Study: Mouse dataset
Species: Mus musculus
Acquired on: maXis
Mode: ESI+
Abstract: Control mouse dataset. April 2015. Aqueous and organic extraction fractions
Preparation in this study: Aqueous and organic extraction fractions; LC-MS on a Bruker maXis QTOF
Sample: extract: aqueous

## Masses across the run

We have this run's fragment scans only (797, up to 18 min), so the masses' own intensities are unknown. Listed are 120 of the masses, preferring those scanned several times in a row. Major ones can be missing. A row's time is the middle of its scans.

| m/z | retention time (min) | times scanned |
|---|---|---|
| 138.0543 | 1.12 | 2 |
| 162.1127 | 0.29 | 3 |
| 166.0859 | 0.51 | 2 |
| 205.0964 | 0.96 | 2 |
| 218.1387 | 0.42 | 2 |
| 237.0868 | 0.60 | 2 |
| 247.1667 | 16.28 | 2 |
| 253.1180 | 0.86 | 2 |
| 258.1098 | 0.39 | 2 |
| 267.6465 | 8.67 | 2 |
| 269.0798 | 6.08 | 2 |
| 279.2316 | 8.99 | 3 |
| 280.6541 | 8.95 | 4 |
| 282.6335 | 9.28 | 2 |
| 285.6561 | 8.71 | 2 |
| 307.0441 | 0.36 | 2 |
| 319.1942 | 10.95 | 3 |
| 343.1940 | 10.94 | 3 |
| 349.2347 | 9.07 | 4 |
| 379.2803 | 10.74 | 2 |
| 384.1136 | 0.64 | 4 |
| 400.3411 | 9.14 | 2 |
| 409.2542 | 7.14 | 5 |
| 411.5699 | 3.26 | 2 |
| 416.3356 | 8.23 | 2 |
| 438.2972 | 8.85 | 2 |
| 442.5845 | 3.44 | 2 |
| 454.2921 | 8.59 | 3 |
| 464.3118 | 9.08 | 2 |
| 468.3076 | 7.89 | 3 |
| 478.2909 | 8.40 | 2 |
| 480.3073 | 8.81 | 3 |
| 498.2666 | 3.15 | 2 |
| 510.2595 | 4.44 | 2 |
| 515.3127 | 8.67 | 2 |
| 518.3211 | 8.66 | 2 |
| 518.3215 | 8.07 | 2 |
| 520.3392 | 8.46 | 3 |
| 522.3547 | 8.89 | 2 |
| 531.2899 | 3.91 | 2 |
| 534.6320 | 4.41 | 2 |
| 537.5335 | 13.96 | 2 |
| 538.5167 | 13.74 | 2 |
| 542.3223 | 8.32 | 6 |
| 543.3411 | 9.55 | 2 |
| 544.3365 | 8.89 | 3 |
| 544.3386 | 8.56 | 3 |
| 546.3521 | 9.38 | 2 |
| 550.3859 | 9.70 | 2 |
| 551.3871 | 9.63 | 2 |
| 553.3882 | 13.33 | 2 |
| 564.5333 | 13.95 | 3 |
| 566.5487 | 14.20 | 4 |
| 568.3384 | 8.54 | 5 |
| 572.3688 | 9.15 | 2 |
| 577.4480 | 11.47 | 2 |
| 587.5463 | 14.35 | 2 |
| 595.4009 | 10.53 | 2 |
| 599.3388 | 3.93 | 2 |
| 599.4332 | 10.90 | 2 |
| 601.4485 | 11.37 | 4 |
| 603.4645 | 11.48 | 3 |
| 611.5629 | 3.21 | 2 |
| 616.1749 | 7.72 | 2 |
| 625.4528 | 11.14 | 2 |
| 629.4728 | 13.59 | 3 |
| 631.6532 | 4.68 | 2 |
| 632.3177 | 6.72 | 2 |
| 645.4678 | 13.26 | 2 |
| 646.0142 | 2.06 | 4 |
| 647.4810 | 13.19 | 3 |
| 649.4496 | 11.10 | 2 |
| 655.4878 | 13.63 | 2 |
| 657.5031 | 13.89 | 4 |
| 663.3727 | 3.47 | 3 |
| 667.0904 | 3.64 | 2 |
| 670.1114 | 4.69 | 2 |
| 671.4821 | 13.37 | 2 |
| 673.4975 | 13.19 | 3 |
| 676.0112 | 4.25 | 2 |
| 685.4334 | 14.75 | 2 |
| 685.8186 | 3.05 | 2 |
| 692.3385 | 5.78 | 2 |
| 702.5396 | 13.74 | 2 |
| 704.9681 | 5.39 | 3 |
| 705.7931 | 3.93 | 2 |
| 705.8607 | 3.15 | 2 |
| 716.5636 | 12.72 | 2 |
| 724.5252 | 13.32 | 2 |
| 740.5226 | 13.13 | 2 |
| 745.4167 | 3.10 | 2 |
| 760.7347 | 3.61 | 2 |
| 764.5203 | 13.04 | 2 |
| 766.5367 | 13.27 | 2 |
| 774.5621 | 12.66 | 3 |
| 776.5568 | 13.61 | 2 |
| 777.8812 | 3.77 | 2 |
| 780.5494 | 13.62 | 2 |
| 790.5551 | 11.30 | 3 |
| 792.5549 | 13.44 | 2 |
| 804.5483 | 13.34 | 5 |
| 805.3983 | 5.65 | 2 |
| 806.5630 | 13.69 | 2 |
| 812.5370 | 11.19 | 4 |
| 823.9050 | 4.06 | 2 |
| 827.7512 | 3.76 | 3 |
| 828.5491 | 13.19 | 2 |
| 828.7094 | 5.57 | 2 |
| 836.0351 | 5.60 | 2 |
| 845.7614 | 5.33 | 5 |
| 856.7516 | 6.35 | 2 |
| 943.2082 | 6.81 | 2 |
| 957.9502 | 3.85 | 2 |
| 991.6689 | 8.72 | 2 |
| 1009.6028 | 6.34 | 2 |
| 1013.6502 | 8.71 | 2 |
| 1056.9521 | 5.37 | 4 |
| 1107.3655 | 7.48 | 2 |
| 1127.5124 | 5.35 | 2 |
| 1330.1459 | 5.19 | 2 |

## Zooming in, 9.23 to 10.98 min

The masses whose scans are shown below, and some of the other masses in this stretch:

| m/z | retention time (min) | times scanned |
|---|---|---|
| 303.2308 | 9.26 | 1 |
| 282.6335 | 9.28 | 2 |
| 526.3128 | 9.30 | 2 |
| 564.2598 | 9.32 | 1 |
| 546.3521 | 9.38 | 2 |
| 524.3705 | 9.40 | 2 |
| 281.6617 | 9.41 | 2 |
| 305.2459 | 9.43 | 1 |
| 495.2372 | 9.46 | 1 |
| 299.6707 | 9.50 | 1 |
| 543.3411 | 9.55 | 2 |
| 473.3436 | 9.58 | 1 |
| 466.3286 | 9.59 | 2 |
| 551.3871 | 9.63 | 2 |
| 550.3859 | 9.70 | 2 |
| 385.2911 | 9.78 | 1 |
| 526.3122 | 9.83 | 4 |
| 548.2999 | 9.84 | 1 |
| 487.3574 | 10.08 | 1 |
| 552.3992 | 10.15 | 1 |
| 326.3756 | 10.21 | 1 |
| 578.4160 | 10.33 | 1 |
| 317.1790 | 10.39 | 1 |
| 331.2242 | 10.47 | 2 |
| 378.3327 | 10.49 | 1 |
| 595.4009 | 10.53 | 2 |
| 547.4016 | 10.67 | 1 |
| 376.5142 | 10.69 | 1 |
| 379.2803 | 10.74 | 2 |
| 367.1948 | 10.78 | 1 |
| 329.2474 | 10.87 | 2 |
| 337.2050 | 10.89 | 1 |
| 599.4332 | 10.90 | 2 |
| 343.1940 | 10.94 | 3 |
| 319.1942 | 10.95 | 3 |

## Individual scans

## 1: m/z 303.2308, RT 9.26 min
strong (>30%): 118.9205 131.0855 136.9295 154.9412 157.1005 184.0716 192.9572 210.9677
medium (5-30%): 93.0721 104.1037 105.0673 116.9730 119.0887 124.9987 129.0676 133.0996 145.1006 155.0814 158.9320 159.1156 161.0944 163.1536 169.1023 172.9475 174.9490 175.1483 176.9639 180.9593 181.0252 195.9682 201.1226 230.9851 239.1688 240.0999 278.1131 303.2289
Small ions: 159.1156 C12H15+, 157.1005 C12H13+, 145.1006 C11H13+, 131.0855 C10H11+.

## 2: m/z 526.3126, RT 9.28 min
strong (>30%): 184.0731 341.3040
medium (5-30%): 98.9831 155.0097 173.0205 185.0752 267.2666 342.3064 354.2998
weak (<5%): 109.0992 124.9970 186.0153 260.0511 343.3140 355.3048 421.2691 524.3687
A weak lead: LPS 18:0, C24H48NO9P, [M+H]+. (p = 0.57).
Fragment ions:
- 354.2998 C21H40NO3+ (loss of C3H9O6P)
- 341.3040 C21H41O3+ (loss of C3H8NO6P)
- 267.2666 C18H35O+
- 173.0205 C3H10O6P+
- 155.0097 C3H8O5P+
- 98.9831 H4O4P+

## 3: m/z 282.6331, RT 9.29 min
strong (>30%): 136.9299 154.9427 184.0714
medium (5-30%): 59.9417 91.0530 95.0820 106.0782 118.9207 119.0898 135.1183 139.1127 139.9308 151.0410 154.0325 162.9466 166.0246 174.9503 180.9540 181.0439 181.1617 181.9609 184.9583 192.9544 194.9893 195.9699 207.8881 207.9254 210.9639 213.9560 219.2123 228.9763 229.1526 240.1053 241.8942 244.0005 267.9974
Reads as inorganic or metal-containing ion. A better scan would help confirm this. (p = 0.78)

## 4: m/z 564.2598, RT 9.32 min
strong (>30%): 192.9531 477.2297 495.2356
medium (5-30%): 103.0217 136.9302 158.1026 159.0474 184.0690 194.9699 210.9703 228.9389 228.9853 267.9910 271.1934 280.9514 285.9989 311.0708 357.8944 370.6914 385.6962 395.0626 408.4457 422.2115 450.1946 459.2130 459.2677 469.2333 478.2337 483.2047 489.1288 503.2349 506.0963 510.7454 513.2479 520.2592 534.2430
Ion formula probably C33H34N5O4+.

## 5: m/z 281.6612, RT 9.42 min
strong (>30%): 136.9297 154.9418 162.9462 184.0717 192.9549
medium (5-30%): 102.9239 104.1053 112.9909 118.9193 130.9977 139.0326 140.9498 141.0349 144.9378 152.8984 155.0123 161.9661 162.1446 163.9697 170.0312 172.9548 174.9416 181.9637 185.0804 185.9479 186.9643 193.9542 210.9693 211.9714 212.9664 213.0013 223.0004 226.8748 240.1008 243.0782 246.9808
Reads as inorganic or metal-containing ion. A better scan would help confirm this. (p = 0.78)

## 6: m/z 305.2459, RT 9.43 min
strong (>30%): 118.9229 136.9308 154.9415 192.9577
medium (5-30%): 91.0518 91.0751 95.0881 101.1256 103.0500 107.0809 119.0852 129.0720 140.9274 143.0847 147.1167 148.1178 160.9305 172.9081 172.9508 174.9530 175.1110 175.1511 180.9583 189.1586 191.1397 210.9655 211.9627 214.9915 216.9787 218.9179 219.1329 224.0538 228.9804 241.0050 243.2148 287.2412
Ion formula probably C20H33O2+. Much of the strong signal is not assigned to this ion.

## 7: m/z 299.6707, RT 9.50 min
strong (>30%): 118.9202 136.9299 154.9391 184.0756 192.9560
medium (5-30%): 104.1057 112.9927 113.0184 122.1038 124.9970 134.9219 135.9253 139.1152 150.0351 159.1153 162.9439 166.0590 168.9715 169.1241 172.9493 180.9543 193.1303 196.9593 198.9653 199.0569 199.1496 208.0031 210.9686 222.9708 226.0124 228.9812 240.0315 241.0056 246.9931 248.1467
Reads as inorganic or metal-containing ion. (p = 0.80)

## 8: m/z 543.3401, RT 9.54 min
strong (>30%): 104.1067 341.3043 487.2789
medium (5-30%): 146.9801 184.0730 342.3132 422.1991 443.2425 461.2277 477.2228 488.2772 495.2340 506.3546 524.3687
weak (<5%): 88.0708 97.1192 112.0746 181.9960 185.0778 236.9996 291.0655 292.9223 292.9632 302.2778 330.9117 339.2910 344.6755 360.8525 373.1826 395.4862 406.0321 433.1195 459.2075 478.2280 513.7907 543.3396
Ion formula probably C24H52N2O9P+. This ion alone may not settle the call. (p = 0.71).
Fragment ions:
- 543.3396 C24H52N2O9P+ (precursor)
- 184.0730 C5H15NO4P+
- 146.9801 C3HNO6+•
- 112.0746 C6H10NO+
- 104.1067 C5H14NO+

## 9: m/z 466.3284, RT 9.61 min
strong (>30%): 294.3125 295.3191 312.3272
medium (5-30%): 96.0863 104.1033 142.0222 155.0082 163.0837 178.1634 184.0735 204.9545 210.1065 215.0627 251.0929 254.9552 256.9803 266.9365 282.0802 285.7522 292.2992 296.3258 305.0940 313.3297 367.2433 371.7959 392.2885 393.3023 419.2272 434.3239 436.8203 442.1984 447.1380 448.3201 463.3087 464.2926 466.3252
Probably LPE O-18:1, C23H48NO6P, as [M+H]+.

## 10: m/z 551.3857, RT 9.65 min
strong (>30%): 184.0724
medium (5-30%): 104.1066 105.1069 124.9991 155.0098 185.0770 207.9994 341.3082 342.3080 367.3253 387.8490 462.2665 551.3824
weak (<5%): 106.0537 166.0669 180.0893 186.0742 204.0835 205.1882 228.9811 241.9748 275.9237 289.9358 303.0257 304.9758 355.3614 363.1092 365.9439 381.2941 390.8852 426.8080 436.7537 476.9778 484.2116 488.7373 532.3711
Probably LPC 20:1, C28H56NO7P, as [M+H]+. The selected precursor is its M+1 isotope peak. (p = 0.82)

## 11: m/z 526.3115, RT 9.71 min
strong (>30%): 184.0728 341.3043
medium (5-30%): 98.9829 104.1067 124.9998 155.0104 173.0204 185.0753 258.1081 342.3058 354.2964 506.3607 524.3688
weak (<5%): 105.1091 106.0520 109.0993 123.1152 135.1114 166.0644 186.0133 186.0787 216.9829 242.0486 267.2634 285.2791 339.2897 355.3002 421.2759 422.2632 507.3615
A weak lead: LPS 18:0, C24H48NO9P, [M+H]+. (p = 0.57).
Fragment ions:
- 354.2964 C21H40NO3+ (loss of C3H9O6P)
- 341.3043 C21H41O3+ (loss of C3H8NO6P)
- 258.1081 C8H21NO6P+
- 184.0728 C5H15NO4P+
- 173.0204 C3H10O6P+
- 155.0104 C3H8O5P+
- 124.9998 C2H6O4P+
- 104.1067 C5H14NO+
- 98.9829 H4O4P+

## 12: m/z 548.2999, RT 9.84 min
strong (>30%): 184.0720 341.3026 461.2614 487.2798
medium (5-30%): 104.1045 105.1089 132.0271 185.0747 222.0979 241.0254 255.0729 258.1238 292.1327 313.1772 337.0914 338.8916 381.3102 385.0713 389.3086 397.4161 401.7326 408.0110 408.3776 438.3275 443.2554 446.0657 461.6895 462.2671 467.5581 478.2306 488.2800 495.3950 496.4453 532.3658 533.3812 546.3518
Formula candidates: C26H47NO9P+ 0.10.

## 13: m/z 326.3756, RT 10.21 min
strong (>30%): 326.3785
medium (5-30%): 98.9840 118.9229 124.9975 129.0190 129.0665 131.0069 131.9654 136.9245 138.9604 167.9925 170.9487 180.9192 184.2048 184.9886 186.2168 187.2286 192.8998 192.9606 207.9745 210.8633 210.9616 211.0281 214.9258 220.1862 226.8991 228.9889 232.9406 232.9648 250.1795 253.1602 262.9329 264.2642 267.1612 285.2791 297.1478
Ion formula probably C22H48N+. A better scan would help confirm this. Much of the strong signal is not assigned to this ion.

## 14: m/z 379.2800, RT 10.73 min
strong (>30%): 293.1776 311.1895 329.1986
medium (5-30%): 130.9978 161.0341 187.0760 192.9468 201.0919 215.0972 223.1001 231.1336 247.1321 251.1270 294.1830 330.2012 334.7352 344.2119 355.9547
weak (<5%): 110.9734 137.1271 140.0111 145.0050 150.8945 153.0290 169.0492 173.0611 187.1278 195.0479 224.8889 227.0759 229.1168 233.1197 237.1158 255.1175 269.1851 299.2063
Ion formula probably C23H39O4+. A better scan would help confirm this. Much of the strong signal is not assigned to this ion.

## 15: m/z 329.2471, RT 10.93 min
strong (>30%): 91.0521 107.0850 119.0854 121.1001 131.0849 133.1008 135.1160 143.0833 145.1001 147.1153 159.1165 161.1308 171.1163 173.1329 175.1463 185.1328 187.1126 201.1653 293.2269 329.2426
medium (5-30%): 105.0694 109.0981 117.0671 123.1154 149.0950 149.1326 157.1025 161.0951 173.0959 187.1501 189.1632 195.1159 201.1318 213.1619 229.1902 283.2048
Ion formula C22H33O2+; adduct and structure open. (p = 1.00).
Fragment ions:
- 329.2426 C22H33O2+ (precursor)
- 283.2048 C20H27O+ (loss of C2H6O)
- 213.1619 C16H21+ (loss of C6H12O2)
- 189.1632 C14H21+ (loss of C8H12O2)
- 175.1463 C13H19+ (loss of C9H14O2)
- 173.0959 C12H13O+ (loss of C10H20O)
- 171.1163 C13H15+ (loss of C9H18O2)
- 161.1308 C12H17+ (loss of C10H16O2)
- 161.0951 C11H13O+ (loss of C11H20O)
- 159.1165 C12H15+ (loss of C10H18O2)
- 149.1326 C11H17+ (loss of C11H16O2)
- 149.0950 C10H13O+ (loss of C12H20O)
- 147.1153 C11H15+ (loss of C11H18O2)
- 145.1001 C11H13+ (loss of C11H20O2)
- 143.0833 C11H11+ (loss of C11H22O2)
- 135.1160 C10H15+ (loss of C12H18O2)
- 133.1008 C10H13+ (loss of C12H20O2)
- 131.0849 C10H11+ (loss of C12H22O2)
- 123.1154 C9H15+
- 121.1001 C9H13+
- 119.0854 C9H11+
- 107.0850 C8H11+
- 105.0694 C8H9+

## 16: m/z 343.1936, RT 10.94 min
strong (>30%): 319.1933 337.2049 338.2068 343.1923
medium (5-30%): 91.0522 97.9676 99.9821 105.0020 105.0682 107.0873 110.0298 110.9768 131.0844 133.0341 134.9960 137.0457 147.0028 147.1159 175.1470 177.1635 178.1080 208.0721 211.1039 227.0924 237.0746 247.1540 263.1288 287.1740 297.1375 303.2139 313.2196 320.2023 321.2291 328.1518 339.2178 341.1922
Small ions: 147.1159 C11H15+, 131.0844 C10H11+.

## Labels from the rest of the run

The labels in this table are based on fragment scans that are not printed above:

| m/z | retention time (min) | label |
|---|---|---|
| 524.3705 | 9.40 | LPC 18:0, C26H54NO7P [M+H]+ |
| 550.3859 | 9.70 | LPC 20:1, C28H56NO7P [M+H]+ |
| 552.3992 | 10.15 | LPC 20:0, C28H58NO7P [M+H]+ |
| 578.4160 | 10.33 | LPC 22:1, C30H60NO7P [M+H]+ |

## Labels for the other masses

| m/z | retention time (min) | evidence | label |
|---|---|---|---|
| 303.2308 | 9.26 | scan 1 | unknown |
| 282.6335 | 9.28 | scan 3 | probably an inorganic or metal-containing ion |
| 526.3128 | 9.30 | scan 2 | tentatively LPS 18:0, C24H48NO9P [M+H]+ |
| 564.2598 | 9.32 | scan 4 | tentatively C33H34N5O4+ |
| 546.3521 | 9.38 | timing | probably [M+Na]+ of the molecule that gives 524.3705 (LPC 18:0) |
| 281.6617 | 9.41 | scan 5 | probably an inorganic or metal-containing ion |
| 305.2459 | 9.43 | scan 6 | tentatively C20H33O2+ (the spectrum may be mixed) |
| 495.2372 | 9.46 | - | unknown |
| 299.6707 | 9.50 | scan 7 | probably an inorganic or metal-containing ion |
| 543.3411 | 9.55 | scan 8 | tentatively C24H52N2O9P+ |
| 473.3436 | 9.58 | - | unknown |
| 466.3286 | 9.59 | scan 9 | likely LPE O-18:1, C23H48NO6P [M+H]+ |
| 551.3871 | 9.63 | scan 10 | perhaps an isotope peak of C28H57NO7P+ |
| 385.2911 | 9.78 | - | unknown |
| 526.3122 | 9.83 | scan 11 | tentatively LPS 18:0, C24H48NO9P [M+H]+ |
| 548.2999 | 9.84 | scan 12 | unknown |
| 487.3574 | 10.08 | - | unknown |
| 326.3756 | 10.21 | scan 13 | tentatively C22H48N+ (the spectrum may be mixed) |
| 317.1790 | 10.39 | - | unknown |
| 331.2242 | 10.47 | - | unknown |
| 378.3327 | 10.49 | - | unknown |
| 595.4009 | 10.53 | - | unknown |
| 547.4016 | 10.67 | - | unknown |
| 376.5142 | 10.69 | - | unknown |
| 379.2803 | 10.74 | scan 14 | tentatively C23H39O4+ (the spectrum may be mixed) |
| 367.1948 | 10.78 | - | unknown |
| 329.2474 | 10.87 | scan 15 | C22H33O2+ |
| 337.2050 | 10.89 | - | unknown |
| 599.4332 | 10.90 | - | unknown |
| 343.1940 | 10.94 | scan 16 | unknown |
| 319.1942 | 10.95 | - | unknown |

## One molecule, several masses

- At 9.40 min, 2 masses probably come from one molecule, LPC 18:0 (C26H54NO7P): 524.3705 [M+H]+ and 546.3521 [M+Na]+.